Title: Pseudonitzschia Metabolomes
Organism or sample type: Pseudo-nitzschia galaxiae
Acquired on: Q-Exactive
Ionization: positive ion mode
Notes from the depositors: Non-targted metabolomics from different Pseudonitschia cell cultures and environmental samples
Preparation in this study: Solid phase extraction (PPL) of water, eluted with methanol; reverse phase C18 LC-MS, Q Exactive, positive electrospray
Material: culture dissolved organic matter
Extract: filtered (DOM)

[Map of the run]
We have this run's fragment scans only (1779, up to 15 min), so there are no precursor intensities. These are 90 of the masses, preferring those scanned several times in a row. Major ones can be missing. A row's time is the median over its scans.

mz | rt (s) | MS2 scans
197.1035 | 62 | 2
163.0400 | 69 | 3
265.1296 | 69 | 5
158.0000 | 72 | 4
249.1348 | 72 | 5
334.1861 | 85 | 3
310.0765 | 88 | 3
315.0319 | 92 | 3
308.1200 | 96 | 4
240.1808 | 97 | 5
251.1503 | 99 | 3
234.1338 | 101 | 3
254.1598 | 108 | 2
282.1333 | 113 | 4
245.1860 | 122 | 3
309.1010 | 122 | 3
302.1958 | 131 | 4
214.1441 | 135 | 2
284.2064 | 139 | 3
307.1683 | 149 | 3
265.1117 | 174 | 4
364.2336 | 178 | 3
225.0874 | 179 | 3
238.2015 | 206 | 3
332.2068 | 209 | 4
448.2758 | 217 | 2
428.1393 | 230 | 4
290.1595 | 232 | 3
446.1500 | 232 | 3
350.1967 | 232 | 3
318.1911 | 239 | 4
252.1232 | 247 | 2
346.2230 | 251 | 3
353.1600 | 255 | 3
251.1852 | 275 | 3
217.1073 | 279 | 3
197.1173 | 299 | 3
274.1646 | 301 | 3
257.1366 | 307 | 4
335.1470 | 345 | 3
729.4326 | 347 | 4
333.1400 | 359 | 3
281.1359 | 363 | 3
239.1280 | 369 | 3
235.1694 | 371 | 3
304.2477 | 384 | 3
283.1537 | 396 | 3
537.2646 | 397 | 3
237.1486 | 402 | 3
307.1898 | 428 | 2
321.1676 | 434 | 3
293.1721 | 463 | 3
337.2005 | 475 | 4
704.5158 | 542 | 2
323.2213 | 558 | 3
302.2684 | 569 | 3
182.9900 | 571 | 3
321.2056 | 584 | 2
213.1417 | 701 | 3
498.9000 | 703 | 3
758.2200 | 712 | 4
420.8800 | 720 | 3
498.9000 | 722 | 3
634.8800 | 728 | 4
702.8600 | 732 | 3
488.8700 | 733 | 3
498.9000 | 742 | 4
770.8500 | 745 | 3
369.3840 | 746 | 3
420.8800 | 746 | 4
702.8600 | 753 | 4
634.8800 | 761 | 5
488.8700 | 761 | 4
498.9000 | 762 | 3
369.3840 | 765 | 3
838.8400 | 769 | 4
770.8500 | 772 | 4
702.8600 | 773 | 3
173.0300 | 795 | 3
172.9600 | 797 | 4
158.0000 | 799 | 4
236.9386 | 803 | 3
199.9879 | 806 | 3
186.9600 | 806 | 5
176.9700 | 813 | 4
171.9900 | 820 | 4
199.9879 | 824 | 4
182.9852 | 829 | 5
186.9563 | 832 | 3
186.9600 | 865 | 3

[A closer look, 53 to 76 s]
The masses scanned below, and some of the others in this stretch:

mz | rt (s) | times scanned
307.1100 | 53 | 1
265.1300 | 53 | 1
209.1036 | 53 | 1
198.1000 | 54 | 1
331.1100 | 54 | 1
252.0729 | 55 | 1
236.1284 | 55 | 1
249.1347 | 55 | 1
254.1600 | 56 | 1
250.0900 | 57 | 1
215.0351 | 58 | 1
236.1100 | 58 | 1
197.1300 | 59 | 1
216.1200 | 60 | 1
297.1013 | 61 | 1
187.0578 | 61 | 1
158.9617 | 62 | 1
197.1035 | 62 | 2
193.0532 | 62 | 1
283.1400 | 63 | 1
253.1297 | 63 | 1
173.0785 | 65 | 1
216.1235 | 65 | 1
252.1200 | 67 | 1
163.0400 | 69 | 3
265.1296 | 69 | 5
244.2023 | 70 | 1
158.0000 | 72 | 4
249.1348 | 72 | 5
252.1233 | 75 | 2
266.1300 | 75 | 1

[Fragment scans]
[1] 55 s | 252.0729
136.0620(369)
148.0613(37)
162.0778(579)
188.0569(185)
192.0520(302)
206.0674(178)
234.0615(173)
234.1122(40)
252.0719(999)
Neutral losses: H2O to 234.0615, CH2O2 to 206.0674, C2H4O2 to 192.0520, CH2O2 + H2O to 188.0569. [M+H]+ of C9H9N5O4, probably 2-(9H-purin-6-ylamino)butanedioic acid, O=C(O)CC(Nc1ncnc2[nH]cnc12)C(=O)O. (p = 0.70). Likely class: Carboxylic acids and derivatives.
Structure candidates for C9H9N5O4 [M+H]+, most likely first:
- 2-(9H-purin-6-ylamino)butanedioic acid, O=C(O)CC(Nc1ncnc2[nH]cnc12)C(=O)O: 70%
- none of these: 30%

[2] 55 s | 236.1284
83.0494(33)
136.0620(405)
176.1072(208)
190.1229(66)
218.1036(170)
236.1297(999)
Neutral losses: CH2O2 to 190.1229, C2H4O2 to 176.1072. Composition C13H18NO3+; not identified further. This scan alone may not settle the call.

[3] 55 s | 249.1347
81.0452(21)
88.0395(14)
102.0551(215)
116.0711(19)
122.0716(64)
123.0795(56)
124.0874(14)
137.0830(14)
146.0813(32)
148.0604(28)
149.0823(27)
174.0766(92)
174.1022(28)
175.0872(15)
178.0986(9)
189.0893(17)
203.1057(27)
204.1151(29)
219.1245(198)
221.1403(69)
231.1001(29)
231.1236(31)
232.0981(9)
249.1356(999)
Neutral losses: H2O to 231.1236, CO to 221.1403, CH2O to 219.1245, C2H5NO2 to 174.1022. Tentative composition C12H17N4O2+. (p = 0.65)

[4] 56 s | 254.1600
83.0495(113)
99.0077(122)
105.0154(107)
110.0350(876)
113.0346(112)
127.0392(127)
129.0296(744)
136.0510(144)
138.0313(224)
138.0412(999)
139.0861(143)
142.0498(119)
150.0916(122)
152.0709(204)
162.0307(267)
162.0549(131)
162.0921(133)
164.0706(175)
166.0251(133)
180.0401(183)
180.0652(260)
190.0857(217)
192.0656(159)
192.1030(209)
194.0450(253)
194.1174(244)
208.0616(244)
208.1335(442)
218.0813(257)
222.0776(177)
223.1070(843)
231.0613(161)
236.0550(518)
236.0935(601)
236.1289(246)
Fragments with one fitting formula: 113.0346 C4H5N2O2+, 110.0350 C4H4N3O+. Formula: undetermined. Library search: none.

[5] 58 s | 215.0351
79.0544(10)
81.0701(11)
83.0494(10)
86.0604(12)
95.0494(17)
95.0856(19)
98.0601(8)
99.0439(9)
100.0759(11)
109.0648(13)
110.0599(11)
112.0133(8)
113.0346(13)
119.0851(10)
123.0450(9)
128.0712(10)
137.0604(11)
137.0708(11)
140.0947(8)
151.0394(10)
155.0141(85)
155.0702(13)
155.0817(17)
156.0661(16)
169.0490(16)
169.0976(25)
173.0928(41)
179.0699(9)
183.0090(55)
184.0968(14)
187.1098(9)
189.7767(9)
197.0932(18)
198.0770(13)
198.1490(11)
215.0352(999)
Neutral losses: CH4O to 183.0090, C2H4O2 to 155.0141. Ion C7H12NaO4S+, likely [M+Na]+ of C7H12O4S; structure open.

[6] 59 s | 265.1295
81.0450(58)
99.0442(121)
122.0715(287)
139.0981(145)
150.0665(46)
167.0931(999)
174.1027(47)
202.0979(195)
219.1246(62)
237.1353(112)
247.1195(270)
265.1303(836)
Ion C12H17N4O3+, likely [M+H]+ of C12H16N4O3; structure open. (p = 0.76)

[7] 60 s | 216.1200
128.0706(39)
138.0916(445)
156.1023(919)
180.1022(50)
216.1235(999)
Formula: undetermined. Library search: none.

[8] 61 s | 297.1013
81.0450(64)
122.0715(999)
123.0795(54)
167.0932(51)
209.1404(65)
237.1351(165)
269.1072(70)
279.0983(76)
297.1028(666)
Tentative composition C12H17N4O3S+. This scan alone may not settle the call. (p = 0.75)

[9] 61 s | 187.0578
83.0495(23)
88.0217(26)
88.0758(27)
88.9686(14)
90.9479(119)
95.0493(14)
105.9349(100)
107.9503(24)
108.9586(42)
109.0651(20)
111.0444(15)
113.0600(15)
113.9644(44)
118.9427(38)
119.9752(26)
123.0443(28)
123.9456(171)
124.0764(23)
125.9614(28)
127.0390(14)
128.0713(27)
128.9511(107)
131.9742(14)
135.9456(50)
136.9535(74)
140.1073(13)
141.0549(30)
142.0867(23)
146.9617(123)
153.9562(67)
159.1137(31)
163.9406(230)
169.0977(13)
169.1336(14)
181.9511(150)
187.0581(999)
Tentative composition C6H12NaO5+. This scan alone may not settle the call. Some main peaks are unassigned, so the spectrum may be mixed.

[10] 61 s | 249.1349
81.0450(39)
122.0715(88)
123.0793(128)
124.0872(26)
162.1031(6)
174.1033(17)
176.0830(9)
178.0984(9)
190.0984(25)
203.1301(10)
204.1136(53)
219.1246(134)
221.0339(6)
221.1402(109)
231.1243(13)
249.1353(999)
Tentative composition C12H17N4O2+. (p = 0.78)

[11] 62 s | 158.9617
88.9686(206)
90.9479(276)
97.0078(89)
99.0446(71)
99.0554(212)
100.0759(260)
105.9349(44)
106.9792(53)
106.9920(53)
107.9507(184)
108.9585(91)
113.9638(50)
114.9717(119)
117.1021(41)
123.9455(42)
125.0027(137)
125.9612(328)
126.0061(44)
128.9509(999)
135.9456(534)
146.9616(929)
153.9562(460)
Reads as salt cluster ion. (p = 0.80)

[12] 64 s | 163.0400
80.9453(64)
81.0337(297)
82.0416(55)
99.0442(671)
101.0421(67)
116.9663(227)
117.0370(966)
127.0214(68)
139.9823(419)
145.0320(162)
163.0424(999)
Ion C6H11O3S+, likely [M+H]+ of C6H10O3S; structure open. (p = 0.83)

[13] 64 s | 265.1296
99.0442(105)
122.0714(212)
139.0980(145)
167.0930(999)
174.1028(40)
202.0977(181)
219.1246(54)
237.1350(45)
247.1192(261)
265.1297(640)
Ion C12H17N4O3+, likely [M+H]+ of C12H16N4O3; structure open. (p = 0.76)

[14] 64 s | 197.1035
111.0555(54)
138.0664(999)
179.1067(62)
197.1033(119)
Ion C8H13N4O2+, likely [M+H]+ of C8H12N4O2; structure open. (p = 0.94) Likely class: Carboxylic acids and derivatives.

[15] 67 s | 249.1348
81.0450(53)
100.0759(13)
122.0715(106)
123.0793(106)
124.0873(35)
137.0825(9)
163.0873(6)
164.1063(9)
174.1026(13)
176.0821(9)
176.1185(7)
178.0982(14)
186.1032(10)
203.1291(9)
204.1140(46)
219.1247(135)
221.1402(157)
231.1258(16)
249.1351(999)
Ion C12H17N4O2+, likely [M+H]+ of C12H16N4O2; structure open. (p = 0.83). Likely class: Diazines.
Structure candidates for C12H16N4O2 [M+H]+, most likely first:
- CC(=CC=CO)N(C=O)Cc1cnc(C)nc1N (in silico): 13%
- none of these: 87%

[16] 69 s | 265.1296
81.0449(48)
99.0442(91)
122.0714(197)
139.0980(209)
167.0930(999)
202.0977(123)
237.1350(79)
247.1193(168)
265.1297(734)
Ion C12H17N4O3+, likely [M+H]+ of C12H16N4O3; structure open. (p = 0.76)

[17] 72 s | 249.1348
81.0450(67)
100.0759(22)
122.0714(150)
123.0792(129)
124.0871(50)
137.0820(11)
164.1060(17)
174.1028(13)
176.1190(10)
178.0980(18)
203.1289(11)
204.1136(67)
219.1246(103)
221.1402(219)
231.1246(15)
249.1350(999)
Ion C12H17N4O2+, likely [M+H]+ of C12H16N4O2; structure open. (p = 0.85).
Structure candidates for C12H16N4O2 [M+H]+, most likely first:
- CC(=CC=CO)N(C=O)Cc1cnc(C)nc1N (in silico): 13%
- none of these: 87%

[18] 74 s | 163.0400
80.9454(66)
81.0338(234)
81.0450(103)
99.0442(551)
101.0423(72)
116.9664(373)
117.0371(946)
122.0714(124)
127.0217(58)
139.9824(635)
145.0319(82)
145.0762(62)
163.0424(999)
Ion C6H11O3S+, likely [M+H]+ of C6H10O3S; structure open. (p = 0.83)

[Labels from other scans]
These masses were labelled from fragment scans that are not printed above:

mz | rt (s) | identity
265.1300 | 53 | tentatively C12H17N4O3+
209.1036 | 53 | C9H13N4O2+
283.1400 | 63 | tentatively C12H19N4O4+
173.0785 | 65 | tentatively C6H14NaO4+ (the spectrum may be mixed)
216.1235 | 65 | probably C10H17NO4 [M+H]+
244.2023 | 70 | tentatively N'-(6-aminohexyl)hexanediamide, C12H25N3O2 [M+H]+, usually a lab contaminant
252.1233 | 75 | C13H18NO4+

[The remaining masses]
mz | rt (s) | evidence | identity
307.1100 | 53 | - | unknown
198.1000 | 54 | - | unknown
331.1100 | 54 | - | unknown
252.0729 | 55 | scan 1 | likely 2-(9H-purin-6-ylamino)butanedioic acid, C9H9N5O4 [M+H]+
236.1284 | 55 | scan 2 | probably C13H18NO3+
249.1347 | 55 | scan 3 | tentatively C12H17N4O2+
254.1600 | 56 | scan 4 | unknown
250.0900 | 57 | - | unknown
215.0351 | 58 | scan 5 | probably C7H12O4S [M+Na]+
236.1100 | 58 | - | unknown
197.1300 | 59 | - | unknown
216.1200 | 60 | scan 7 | unknown
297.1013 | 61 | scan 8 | tentatively C12H17N4O3S+
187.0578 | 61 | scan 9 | tentatively C6H12NaO5+ (the spectrum may be mixed)
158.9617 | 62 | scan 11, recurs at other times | probably a salt cluster ion (perhaps background, or a peak's tail)
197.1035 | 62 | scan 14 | probably C8H12N4O2 [M+H]+
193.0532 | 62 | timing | probably [M+H]+ of the molecule that gives 215.0351 (C7H12O4S)
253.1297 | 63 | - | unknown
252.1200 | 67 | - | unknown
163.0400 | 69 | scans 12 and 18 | probably C6H10O3S [M+H]+
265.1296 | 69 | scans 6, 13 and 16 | probably C12H16N4O3 [M+H]+
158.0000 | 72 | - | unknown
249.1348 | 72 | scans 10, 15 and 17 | probably C12H16N4O2 [M+H]+
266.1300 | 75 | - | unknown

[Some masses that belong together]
- At 58 s, 2 masses probably come from one molecule, C7H12O4S: 215.0351 [M+Na]+ and 193.0532 [M+H]+.